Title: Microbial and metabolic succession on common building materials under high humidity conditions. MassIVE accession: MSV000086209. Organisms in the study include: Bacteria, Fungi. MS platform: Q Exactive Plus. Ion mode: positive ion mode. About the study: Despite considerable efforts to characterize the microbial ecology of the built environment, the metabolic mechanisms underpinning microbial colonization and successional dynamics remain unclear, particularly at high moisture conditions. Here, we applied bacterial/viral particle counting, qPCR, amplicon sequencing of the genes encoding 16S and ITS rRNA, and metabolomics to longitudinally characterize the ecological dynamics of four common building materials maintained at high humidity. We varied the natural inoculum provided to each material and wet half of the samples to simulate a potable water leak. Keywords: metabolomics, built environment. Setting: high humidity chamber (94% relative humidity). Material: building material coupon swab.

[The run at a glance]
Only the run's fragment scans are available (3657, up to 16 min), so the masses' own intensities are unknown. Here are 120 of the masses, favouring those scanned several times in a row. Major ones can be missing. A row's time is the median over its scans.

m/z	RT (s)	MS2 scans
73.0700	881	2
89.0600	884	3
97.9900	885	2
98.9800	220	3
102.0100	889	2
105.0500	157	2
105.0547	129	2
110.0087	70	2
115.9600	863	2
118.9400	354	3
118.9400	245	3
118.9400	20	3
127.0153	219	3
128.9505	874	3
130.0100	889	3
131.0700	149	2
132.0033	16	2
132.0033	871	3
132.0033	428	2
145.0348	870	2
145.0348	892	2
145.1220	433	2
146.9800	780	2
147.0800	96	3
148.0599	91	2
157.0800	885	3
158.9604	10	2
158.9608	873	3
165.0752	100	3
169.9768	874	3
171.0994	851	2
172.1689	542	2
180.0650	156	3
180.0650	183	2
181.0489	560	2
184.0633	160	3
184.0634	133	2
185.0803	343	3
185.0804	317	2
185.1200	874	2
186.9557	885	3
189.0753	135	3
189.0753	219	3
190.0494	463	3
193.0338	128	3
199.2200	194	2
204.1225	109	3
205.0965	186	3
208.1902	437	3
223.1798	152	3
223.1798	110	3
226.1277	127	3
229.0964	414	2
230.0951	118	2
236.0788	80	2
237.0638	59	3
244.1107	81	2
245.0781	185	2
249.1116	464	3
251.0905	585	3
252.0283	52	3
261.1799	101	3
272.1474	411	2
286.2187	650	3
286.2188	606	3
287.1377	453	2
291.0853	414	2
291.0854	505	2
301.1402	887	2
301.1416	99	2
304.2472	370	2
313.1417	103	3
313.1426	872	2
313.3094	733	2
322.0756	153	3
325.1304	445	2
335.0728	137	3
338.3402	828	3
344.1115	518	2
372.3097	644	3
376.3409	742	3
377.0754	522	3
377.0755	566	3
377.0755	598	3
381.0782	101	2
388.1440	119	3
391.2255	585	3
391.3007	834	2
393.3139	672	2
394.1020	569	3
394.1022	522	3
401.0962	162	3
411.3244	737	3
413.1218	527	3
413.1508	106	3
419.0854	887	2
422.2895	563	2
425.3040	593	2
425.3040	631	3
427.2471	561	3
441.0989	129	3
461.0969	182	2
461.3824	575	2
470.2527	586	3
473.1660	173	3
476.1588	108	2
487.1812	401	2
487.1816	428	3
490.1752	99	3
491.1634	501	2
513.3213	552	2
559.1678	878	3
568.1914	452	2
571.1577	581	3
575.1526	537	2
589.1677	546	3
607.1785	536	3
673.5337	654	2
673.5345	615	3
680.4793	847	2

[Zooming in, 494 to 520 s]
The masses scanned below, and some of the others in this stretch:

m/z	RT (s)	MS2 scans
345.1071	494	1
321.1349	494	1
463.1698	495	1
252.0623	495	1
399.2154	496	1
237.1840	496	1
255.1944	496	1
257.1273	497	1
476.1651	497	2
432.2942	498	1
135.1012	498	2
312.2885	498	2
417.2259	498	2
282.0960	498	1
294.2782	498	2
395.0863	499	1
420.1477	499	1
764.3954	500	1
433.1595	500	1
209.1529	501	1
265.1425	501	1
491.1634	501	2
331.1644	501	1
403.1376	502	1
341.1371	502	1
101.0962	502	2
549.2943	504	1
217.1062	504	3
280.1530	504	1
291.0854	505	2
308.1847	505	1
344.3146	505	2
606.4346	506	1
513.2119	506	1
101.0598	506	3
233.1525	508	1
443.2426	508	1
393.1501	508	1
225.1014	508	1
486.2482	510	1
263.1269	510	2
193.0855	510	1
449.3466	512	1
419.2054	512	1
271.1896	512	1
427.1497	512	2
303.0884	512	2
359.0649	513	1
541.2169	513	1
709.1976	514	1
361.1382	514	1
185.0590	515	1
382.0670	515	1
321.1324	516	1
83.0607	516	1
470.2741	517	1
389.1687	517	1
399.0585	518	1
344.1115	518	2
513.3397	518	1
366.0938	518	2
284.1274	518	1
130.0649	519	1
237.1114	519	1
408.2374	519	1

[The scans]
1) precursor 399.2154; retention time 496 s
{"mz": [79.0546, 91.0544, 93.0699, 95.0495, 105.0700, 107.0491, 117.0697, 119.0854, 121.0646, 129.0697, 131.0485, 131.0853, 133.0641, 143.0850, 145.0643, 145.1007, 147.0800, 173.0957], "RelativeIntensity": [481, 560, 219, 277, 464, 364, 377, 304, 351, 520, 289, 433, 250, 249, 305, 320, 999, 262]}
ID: The ion is C24H31O5+. (p = 0.99).
Peak formulas, by exact mass:
- 173.0957 C12H13O+
- 147.0800 C10H11O+
- 145.1007 C11H13+
- 145.0643 C10H9O+
- 143.0850 C11H11+
- 133.0641 C9H9O+
- 131.0853 C10H11+
- 131.0485 C9H7O+
- 129.0697 C10H9+
- 121.0646 C8H9O+
- 119.0854 C9H11+
- 117.0697 C9H9+
- 107.0491 C7H7O+
- 105.0700 C8H9+
- 95.0495 C6H7O+
- 93.0699 C7H9+
- 91.0544 C7H7+
- 79.0546 C6H7+

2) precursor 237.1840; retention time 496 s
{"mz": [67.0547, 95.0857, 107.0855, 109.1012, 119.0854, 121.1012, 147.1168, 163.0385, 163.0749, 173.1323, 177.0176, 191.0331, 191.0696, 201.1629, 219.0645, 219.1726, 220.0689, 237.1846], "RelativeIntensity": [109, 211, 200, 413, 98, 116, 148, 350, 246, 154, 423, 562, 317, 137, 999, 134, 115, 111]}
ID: Likely formula C15H24O2 ([M+H]+, ion C15H25O2+). Some main peaks are unassigned, so the spectrum may be mixed.

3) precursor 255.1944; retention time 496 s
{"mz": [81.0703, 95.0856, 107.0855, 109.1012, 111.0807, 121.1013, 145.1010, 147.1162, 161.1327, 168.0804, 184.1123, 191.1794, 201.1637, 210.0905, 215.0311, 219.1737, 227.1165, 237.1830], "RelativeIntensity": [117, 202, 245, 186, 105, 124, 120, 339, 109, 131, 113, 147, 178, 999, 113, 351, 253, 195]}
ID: The ion is C15H27O3+. Some main peaks are unassigned, so the spectrum may be mixed.

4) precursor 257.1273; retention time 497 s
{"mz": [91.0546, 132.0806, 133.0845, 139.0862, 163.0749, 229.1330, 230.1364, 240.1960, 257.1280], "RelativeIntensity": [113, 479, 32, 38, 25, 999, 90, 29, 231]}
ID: The ion is C15H17N2O2+. (p = 1.00).
Peak formulas, by exact mass:
- 257.1280 precursor
- 229.1330 C14H17N2O+ (loss of CO)
- 132.0806 C9H10N+ (loss of C6H7NO2)
- 91.0546 C7H7+ (loss of C8H10N2O2)

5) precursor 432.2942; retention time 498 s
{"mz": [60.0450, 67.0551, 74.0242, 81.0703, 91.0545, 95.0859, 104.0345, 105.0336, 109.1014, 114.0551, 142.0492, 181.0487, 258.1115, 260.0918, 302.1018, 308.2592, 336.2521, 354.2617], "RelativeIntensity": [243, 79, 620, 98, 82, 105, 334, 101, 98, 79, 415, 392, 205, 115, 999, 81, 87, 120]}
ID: Ion formula probably C22H42NO7+. (p = 0.59).
Peak formulas, by exact mass:
- 336.2521 C20H34NO3+
- 308.2592 C19H34NO2+ (loss of C3H8O5)
- 181.0487 C9H9O4+
- 142.0492 C6H8NO3+
- 114.0551 C5H8NO2+
- 109.1014 C8H13+
- 105.0336 C7H5O+
- 104.0345 C3H6NO3+
- 95.0859 C7H11+
- 91.0545 C7H7+
- 81.0703 C6H9+
- 74.0242 C2H4NO2+
- 67.0551 C5H7+
- 60.0450 C2H6NO+

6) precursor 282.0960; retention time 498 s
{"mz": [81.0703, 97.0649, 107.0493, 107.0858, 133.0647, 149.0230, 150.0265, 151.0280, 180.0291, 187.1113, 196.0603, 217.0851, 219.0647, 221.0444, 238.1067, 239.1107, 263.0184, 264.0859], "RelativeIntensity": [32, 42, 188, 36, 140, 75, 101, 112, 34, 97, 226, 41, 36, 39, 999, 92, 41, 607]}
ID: Likely formula C13H15NO6 ([M+H]+, ion C13H16NO6+). (p = 0.92).
Peak formulas, by exact mass:
- 264.0859 C13H14NO5+ (loss of H2O)
- 238.1067 C12H16NO4+ (loss of CO2)
- 196.0603 C9H10NO4+ (loss of C4H6O2)
- 149.0230 C8H5O3+ (loss of C5H11NO3)
- 133.0647 C9H9O+ (loss of C4H7NO5)
- 107.0493 C7H7O+ (loss of C6H9NO5)
- 97.0649 C6H9O+ (loss of C7H7NO5)

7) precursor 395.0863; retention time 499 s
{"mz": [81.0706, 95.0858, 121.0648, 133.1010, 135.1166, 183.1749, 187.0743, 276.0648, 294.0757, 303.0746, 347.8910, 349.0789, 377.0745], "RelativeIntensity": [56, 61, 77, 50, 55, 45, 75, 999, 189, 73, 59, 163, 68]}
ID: Small ions: 135.1166 C10H15+, 133.1010 C10H13+, 121.0648 C8H9O+, 95.0858 C7H11+, 81.0706 C6H9+. Ranked ion formulas (unconfirmed): C18H17F2N2O4S+ 0.46. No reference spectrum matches.

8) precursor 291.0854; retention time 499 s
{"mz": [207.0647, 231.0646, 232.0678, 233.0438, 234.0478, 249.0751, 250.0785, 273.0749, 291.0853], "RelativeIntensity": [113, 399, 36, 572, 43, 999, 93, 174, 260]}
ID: Putatively Fonsecin (C15H14O6, [M+H]+): COc1cc(O)cc2cc3c(c(O)c12)C(=O)CC(C)(O)O3.
Peak formulas, by exact mass:
- 291.0853 precursor
- 273.0749 C15H13O5+ (loss of H2O)
- 249.0751 C13H13O5+ (loss of C2H2O)
- 233.0438 C12H9O5+ (loss of C3H6O)
- 231.0646 C13H11O4+ (loss of C2H4O2)
- 207.0647 C11H11O4+ (loss of C4H4O2)

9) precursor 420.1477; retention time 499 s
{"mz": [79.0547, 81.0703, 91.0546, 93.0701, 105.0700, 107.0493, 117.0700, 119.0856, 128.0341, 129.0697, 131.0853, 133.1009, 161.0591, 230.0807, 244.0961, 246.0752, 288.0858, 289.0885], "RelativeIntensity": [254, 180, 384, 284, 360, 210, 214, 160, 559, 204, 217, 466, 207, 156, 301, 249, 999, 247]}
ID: Ranked ion formulas (unconfirmed): C17H26NO11+ 0.72. The first would be C17H22O11 as [M+NH4]+. Assuming C17H26NO11+: assigned product ions: 288.0858 C15H14NO5+, 244.0961 C14H14NO3+, 230.0807 C13H12NO3+, 161.0591 C10H9O2+, 133.1009 C10H13+, 131.0853 C10H11+, 129.0697 C10H9+, 119.0856 C9H11+, 117.0700 C9H9+, 107.0493 C7H7O+, 105.0700 C8H9+, 93.0701 C7H9+, 91.0546 C7H7+, 81.0703 C6H9+, 79.0547 C6H7+. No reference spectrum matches.

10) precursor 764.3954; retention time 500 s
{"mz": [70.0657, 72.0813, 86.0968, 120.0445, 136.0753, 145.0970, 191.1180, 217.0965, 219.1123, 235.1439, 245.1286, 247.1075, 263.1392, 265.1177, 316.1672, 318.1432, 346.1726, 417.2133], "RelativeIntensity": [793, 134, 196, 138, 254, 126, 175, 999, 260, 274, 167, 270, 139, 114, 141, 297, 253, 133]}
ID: Level 3: C39H53N7O9 | [M+H]+ | CCC(C)C1NC(=O)C2CCCN2C(=O)C(C(C)C)NC(=O)c2ccccc2NC(=O)C(Cc2ccc(O)cc2)NC(=O)C(C)NC(=O)C(C(C)O)NC1=O or isomer.
Peak formulas, by exact mass:
- 346.1726 C13H24N5O6+
- 265.1177 C13H17N2O4+
- 263.1392 C14H19N2O3+
- 247.1075 C13H15N2O3+
- 245.1286 C14H17N2O2+
- 235.1439 C13H19N2O2+
- 219.1123 C12H15N2O2+
- 217.0965 C12H13N2O2+
- 191.1180 C11H15N2O+
- 136.0753 C8H10NO+
- 86.0968 C5H12N+
- 72.0813 C4H10N+
- 70.0657 C4H8N+

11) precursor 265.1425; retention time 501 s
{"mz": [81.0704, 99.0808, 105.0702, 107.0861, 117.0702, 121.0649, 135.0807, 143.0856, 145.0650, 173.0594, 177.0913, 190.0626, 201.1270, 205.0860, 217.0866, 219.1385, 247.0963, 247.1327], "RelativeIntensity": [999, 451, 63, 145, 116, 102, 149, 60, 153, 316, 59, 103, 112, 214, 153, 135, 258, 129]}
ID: The ion is C15H21O4+. (p = 1.00).
Peak formulas, by exact mass:
- 247.1327 C15H19O3+ (loss of H2O)
- 219.1385 C14H19O2+ (loss of CH2O2)
- 217.0866 C13H13O3+
- 205.0860 C12H13O3+ (loss of C3H8O)
- 201.1270 C14H17O+ (loss of CH2O2 + H2O)
- 190.0626 C11H10O3+•
- 177.0913 C11H13O2+ (loss of C4H8O2)
- 145.0650 C10H9O+ (loss of C5H12O3)
- 143.0856 C11H11+ (loss of C4H10O4)
- 135.0807 C9H11O+ (loss of C6H10O3)
- 121.0649 C8H9O+ (loss of C7H12O3)
- 117.0702 C9H9+ (loss of C6H12O4)
- 107.0861 C8H11+ (loss of C7H10O4)
- 105.0702 C8H9+ (loss of C7H12O4)
- 99.0808 C6H11O+ (loss of C9H10O3)
- 81.0704 C6H9+ (loss of C9H12O4)

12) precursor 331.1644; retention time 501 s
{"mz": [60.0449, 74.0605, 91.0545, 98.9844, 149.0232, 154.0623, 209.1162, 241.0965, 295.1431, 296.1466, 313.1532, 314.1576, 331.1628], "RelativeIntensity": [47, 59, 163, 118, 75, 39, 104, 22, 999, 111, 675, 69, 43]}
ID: Likely formula C18H22N2O4 ([M+H]+, ion C18H23N2O4+). (p = 0.84).
Peak formulas, by exact mass:
- 331.1628 precursor
- 313.1532 C18H21N2O3+ (loss of H2O)
- 295.1431 C18H19N2O2+ (loss of 2 H2O)
- 209.1162 C12H17O3+ (loss of C6H6N2O)
- 149.0232 C8H5O3+ (loss of C10H18N2O)
- 91.0545 C7H7+
- 74.0605 C3H8NO+
- 60.0449 C2H6NO+

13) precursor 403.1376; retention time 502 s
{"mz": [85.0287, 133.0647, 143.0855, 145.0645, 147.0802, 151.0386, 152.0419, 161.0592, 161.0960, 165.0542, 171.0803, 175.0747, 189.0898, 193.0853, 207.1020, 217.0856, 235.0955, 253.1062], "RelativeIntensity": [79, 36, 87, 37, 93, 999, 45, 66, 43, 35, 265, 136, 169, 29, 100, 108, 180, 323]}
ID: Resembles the [M+H]+ spectrum of a known compound (CC=CC1=CC2=CC(=O)C(C)(O)C(OC(=O)c3c(C)cc(O)cc3O)C2CO1, m/z 387.1438); the precursor differs by +O. (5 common, 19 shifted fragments) Likely C21H22O8, observed as [M+H]+. Treat the relationship as a lead only.
Peak formulas, by exact mass:
- 253.1062 C13H17O5+ (loss of C8H6O3)
- 235.0955 C13H15O4+ (loss of C8H8O4)
- 217.0856 C13H13O3+ (loss of C8H10O5)
- 207.1020 C12H15O3+ (loss of C9H8O5)
- 193.0853 C11H13O3+
- 175.0747 C11H11O2+
- 171.0803 C12H11O+
- 165.0542 C9H9O3+
- 161.0960 C11H13O+
- 161.0592 C10H9O2+
- 151.0386 C8H7O3+
- 147.0802 C10H11O+
- 145.0645 C10H9O+
- 143.0855 C11H11+
- 133.0647 C9H9O+

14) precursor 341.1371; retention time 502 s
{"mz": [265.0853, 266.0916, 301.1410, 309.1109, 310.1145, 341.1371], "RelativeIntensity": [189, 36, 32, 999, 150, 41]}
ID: The ion is C20H21O5+. (p = 0.98).
Peak formulas, by exact mass:
- 341.1371 precursor
- 309.1109 C19H17O4+ (loss of CH4O)
- 265.0853 C17H13O3+ (loss of C3H8O2)

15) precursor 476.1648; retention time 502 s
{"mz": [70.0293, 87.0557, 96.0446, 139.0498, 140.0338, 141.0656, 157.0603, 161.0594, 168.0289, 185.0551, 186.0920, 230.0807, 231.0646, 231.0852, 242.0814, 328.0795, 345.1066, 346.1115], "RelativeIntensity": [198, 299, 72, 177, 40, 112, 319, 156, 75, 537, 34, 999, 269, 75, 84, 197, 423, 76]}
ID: Small ions: 157.0603 C6H9N2O3+, 141.0656 C6H9N2O2+, 139.0498 C6H7N2O2+, 96.0446 C5H6NO+, 87.0557 C3H7N2O+, 70.0293 C3H4NO+. Ranked ion formulas (unconfirmed): C22H26N3O9+ 0.16. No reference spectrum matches.

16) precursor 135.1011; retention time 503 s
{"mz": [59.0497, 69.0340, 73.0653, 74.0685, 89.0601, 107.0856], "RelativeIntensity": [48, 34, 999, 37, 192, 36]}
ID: Likely 2-(2-Ethoxyethoxy)ethanol, CCOCCOCCO (C6H14O3, [M+H]+). (p = 0.80). Likely class: Organooxygen compounds.
Peak formulas, by exact mass:
- 89.0601 C4H9O2+ (loss of C2H6O)
- 73.0653 C4H9O+ (loss of C2H6O2)
- 59.0497 C3H7O+ (loss of C3H8O2)
Ranked candidates for C6H14O3 [M+H]+:
- 2-(2-Ethoxyethoxy)ethanol, CCOCCOCCO (0.80)
- something else (0.20)

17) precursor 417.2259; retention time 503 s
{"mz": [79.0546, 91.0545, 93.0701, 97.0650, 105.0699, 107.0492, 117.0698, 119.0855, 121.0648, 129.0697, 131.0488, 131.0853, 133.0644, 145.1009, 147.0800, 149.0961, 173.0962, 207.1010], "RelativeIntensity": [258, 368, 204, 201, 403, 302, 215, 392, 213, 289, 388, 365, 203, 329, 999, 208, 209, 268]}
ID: Likely formula C24H32O6 ([M+H]+, ion C24H33O6+). (p = 0.82).
Peak formulas, by exact mass:
- 207.1010 C12H15O3+
- 173.0962 C12H13O+
- 149.0961 C10H13O+
- 147.0800 C10H11O+
- 145.1009 C11H13+
- 133.0644 C9H9O+
- 131.0853 C10H11+
- 131.0488 C9H7O+
- 129.0697 C10H9+
- 121.0648 C8H9O+
- 119.0855 C9H11+
- 117.0698 C9H9+
- 107.0492 C7H7O+
- 105.0699 C8H9+
- 97.0650 C6H9O+
- 93.0701 C7H9+
- 91.0545 C7H7+
- 79.0546 C6H7+

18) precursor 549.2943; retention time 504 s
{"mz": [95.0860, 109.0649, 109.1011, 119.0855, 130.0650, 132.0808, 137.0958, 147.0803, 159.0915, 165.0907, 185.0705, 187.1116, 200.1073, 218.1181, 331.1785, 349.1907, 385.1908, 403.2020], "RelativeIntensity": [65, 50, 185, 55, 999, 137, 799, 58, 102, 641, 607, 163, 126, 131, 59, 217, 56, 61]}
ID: Likely formula C32H40N2O6 ([M+H]+, ion C32H41N2O6+). (p = 0.97).
Peak formulas, by exact mass:
- 403.2020 C25H27N2O3+ (loss of C7H14O3)
- 385.1908 C25H25N2O2+ (loss of C7H16O4)
- 349.1907 C22H25N2O2+
- 218.1181 C13H16NO2+
- 200.1073 C13H14NO+
- 187.1116 C13H15O+
- 185.0705 C11H9N2O+
- 165.0907 C10H13O2+
- 159.0915 C10H11N2+
- 147.0803 C10H11O+
- 137.0958 C9H13O+
- 132.0808 C9H10N+
- 130.0650 C9H8N+
- 119.0855 C9H11+
- 109.1011 C8H13+
- 109.0649 C7H9O+
- 95.0860 C7H11+
Ranked candidates for C32H40N2O6 [M+H]+:
- cytoglobosin H, CC1=CC(C)CC=CC2C(O)C(C)(O)C(C)C3C(Cc4c[nH]c5ccccc45)NC(=O)C23C(=O)CCC(O)C1=O (0.12)
- something else (0.88)

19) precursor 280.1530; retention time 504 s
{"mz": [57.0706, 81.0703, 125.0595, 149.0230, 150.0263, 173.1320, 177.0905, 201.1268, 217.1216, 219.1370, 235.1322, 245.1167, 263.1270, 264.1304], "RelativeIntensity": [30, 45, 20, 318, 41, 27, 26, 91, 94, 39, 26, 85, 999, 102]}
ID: Likely formula C15H18O4 ([M+NH4]+, ion C15H22NO4+). (p = 0.83).
Peak formulas, by exact mass:
- 263.1270 C15H19O4+ (loss of NH3)
- 245.1167 C15H17O3+ (loss of H2O + NH3)
- 217.1216 C14H17O2+ (loss of CH5NO2)
- 201.1268 C14H17O+ (loss of CH5NO3)
- 149.0230 C8H5O3+ (loss of C7H17NO)
- 81.0703 C6H9+ (loss of C9H13NO4)

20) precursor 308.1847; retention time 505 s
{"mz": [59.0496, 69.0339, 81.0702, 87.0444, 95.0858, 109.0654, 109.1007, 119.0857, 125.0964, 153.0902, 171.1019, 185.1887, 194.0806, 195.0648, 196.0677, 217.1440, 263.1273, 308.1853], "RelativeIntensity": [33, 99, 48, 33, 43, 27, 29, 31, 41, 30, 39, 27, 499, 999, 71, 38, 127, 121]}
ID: The ion is C17H26NO4+. (p = 1.00). Likely class: Benzene and substituted derivatives.
Peak formulas, by exact mass:
- 308.1853 precursor
- 263.1273 C15H19O4+ (loss of C2H7N)
- 195.0648 C10H11O4+ (loss of C7H15N)
- 194.0806 C10H12NO3+ (loss of C7H14O)
- 125.0964 C8H13O+ (loss of C9H13NO3)
- 95.0858 C7H11+
- 81.0702 C6H9+
- 69.0339 C4H5O+

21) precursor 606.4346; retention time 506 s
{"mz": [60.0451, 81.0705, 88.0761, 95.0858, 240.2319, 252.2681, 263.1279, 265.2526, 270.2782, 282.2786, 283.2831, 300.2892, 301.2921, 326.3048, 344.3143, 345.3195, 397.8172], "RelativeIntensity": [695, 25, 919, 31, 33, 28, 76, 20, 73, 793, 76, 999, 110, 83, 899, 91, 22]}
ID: Ion formula probably C35H60NO7+. (p = 0.57).
Peak formulas, by exact mass:
- 344.3143 C20H42NO3+
- 326.3048 C20H40NO2+
- 300.2892 C18H38NO2+
- 282.2786 C18H36NO+
- 270.2782 C17H36NO+
- 263.1279 C15H19O4+
- 88.0761 C4H10NO+
- 60.0451 C2H6NO+

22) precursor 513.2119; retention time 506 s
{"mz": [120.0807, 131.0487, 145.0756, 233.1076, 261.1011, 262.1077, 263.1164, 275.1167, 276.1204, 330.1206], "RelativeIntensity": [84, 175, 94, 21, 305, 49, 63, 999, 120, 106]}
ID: Likely formula C29H28N4O5 ([M+H]+, ion C29H29N4O5+). (p = 0.97).
Peak formulas, by exact mass:
- 330.1206 C17H18N2O5+•
- 275.1167 C18H15N2O+
- 263.1164 C17H15N2O+
- 262.1077 C14H16NO4+
- 261.1011 C17H13N2O+
- 145.0756 C9H9N2+
- 131.0487 C9H7O+
- 120.0807 C8H10N+

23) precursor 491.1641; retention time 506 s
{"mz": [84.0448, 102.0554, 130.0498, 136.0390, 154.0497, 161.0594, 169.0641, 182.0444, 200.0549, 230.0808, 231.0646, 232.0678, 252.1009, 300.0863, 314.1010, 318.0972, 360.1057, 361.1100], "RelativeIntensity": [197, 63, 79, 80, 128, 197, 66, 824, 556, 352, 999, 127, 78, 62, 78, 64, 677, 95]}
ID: Ranked ion formulas (unconfirmed): C23H27N2O10+ 0.62. Assuming C23H27N2O10+: fragments: 318.0972 C16H16NO6+, 314.1010 C17H16NO5+, 300.0863 C16H14NO5+, 252.1009 C16H14NO2+, 231.0646 C13H11O4+, 230.0808 C13H12NO3+, 200.0549 C8H10NO5+, 182.0444 C8H8NO4+, 169.0641 C12H9O+, 161.0594 C10H9O2+, 154.0497 C7H8NO3+, 136.0390 C7H6NO2+, 130.0498 C5H8NO3+, 102.0554 C4H8NO2+, 84.0448 C4H6NO+. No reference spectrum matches.

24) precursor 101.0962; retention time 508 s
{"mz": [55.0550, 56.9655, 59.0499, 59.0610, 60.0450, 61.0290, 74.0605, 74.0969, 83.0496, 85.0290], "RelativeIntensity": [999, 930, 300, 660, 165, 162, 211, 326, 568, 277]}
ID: Ion formula probably C6H13O+. This scan alone may not settle the call. Some main peaks are unassigned, so the spectrum may be mixed.

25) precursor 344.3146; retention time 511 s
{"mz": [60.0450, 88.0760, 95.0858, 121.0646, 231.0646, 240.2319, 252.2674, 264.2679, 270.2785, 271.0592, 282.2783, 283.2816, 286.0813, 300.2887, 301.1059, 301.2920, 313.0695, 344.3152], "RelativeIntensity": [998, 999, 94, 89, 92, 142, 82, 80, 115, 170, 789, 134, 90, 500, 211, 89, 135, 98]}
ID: The ion is C20H42NO3+. (p = 0.98).
Peak formulas, by exact mass:
- 344.3152 precursor
- 300.2887 C18H38NO2+ (loss of C2H4O)
- 282.2783 C18H36NO+ (loss of C2H6O2)
- 270.2785 C17H36NO+ (loss of C3H6O2)
- 264.2679 C18H34N+
- 252.2674 C17H34N+ (loss of C3H8O3)
- 240.2319 C15H30NO+ (loss of C5H12O2)
- 121.0646 C8H9O+
- 95.0858 C7H11+
- 88.0760 C4H10NO+
- 60.0450 C2H6NO+
Ranked candidates for C20H41NO3 [M+H]+:
- 4-(hydroxymethyl)-2-methyl-6-tetradecyl-1,3-oxazinan-5-ol, CCCCCCCCCCCCCCC1OC(C)NC(CO)C1O (0.39)
- something else (0.61)

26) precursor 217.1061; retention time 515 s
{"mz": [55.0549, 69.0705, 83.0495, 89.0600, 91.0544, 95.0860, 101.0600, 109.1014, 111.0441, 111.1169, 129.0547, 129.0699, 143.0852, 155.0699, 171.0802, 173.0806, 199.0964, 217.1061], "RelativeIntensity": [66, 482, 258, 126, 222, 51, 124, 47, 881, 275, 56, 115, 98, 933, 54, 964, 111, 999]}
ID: [M+H]+ of C10H16O5; best candidate, uncertain: Lactone G (AA-DEG), O=C1CCCCC(=O)OCCOCCO1. (p = 0.65).
Peak formulas, by exact mass:
- 217.1061 precursor
- 199.0964 C10H15O4+ (loss of H2O)
- 173.0806 C8H13O4+ (loss of C2H4O)
- 155.0699 C8H11O3+ (loss of C2H6O2)
- 129.0547 C6H9O3+ (loss of C4H8O2)
- 111.1169 C8H15+ (loss of C2H2O5)
- 111.0441 C6H7O2+ (loss of C4H10O3)
- 109.1014 C8H13+ (loss of C2H4O5)
- 101.0600 C5H9O2+ (loss of C5H8O3)
- 95.0860 C7H11+ (loss of C3H6O5)
- 91.0544 C7H7+
- 89.0600 C4H9O2+ (loss of C6H8O3)
- 83.0495 C5H7O+ (loss of C5H10O4)
- 69.0705 C5H9+ (loss of C5H8O5)
- 55.0549 C4H7+ (loss of C6H10O5)
Ranked candidates:
- Lactone G (AA-DEG), O=C1CCCCC(=O)OCCOCCO1 as [M+H]+ (0.65)
- bis(2-hydroxyethyl) hexanedioate, O=C(CCCCC(=O)OCCO)OCCO as [M+H-H2O]+ (0.07)
- 6-[2-(2-hydroxyethoxy)ethoxy]-6-oxohexanoic acid, O=C(O)CCCCC(=O)OCCOCCO as [M+H-H2O]+ (0.06)
- something else (0.22)

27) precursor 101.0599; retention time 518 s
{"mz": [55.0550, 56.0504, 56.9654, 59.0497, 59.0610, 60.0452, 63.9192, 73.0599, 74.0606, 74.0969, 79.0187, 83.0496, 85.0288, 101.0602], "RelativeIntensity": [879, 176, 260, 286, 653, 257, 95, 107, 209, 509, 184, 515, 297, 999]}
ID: [M+H]+ of C5H8O2; probably 5-valerolactone, O=C1CCCCO1 or a near isomer.

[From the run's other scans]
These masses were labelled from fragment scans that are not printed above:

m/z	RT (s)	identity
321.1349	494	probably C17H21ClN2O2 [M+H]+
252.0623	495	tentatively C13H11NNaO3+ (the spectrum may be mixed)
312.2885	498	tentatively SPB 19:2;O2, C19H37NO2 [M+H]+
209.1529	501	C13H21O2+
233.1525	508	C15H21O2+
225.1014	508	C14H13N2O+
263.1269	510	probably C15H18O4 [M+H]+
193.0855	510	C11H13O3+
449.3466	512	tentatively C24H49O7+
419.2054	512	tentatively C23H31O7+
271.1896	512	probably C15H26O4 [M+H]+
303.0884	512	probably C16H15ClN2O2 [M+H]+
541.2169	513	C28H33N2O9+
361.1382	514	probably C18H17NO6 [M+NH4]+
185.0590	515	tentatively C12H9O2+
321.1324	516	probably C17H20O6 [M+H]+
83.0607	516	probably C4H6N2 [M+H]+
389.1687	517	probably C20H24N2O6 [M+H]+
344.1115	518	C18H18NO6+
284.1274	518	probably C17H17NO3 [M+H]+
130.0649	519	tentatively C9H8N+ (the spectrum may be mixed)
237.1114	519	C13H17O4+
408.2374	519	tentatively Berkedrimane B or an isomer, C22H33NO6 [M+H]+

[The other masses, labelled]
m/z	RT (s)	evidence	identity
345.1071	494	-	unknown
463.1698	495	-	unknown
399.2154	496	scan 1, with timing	probably [M+H-H2O]+ of the molecule that gives 417.2259 (C24H32O6)
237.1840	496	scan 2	probably C15H24O2 [M+H]+ (the spectrum may be mixed)
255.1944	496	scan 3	probably C15H27O3+ (the spectrum may be mixed)
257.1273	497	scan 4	C15H17N2O2+
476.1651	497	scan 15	unknown
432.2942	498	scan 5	tentatively C22H42NO7+
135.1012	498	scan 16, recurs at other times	likely 2-(2-Ethoxyethoxy)ethanol, C6H14O3 [M+H]+, usually a lab contaminant (perhaps background, or a peak's tail)
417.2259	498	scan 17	probably C24H32O6 [M+H]+
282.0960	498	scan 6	probably C13H15NO6 [M+H]+
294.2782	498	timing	probably [M+H-H2O]+ of the molecule that gives 312.2885 (tentatively SPB 19:2;O2)
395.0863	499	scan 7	unknown
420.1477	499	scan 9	unknown
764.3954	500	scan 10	tentatively CCC(C)C1NC(=O)C2CCCN2C(=O)C(C(C)C)NC(=O)c2ccccc2NC(=O)C(Cc2ccc(O)cc2)NC(=O)C(C)NC(=O)C(C(C)O)NC1=O or an isomer, C39H53N7O9 [M+H]+
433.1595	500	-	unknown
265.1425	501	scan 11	C15H21O4+
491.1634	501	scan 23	unknown
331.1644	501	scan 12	probably C18H22N2O4 [M+H]+
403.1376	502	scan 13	probably C21H22O8 [M+H]+
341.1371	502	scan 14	C20H21O5+
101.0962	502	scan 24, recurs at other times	tentatively C6H13O+ (the spectrum may be mixed) (perhaps background, or a peak's tail)
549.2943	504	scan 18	probably C32H40N2O6 [M+H]+
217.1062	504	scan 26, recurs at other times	tentatively Lactone G (AA-DEG), C10H16O5 [M+H]+, usually a lab contaminant (perhaps background, or a peak's tail)
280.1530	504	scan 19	probably C15H18O4 [M+NH4]+
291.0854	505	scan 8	putatively Fonsecin, C15H14O6 [M+H]+
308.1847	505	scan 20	C17H26NO4+
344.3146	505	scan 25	C20H42NO3+
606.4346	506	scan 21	tentatively C35H60NO7+
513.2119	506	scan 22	probably C29H28N4O5 [M+H]+
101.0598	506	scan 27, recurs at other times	likely 5-valerolactone or an isomer, C5H8O2 [M+H]+ (perhaps background, or a peak's tail)
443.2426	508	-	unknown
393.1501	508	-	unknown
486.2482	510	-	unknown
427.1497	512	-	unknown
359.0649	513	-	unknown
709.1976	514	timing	probably [2M+Na]+ of the molecule that gives 361.1382 (C18H17NO6)
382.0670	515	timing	probably [M+K]+ of the molecule that gives 361.1382 (C18H17NO6)
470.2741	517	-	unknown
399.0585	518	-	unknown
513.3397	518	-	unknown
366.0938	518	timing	probably [M+Na]+ of the molecule that gives 361.1382 (C18H17NO6)

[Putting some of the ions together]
- At 498 s, 2 masses probably come from one molecule, tentatively SPB 19:2;O2 (C19H37NO2): 312.2885 [M+H]+ and 294.2782 [M+H-H2O]+.
- At 498 s, 2 masses probably come from one molecule, C24H32O6: 417.2259 [M+H]+ and 399.2154 [M+H-H2O]+.
- At 514 s, 4 masses probably come from one molecule, C18H17NO6: 361.1382 [M+NH4]+, 366.0938 [M+Na]+, 382.0670 [M+K]+ and 709.1976 [2M+Na]+.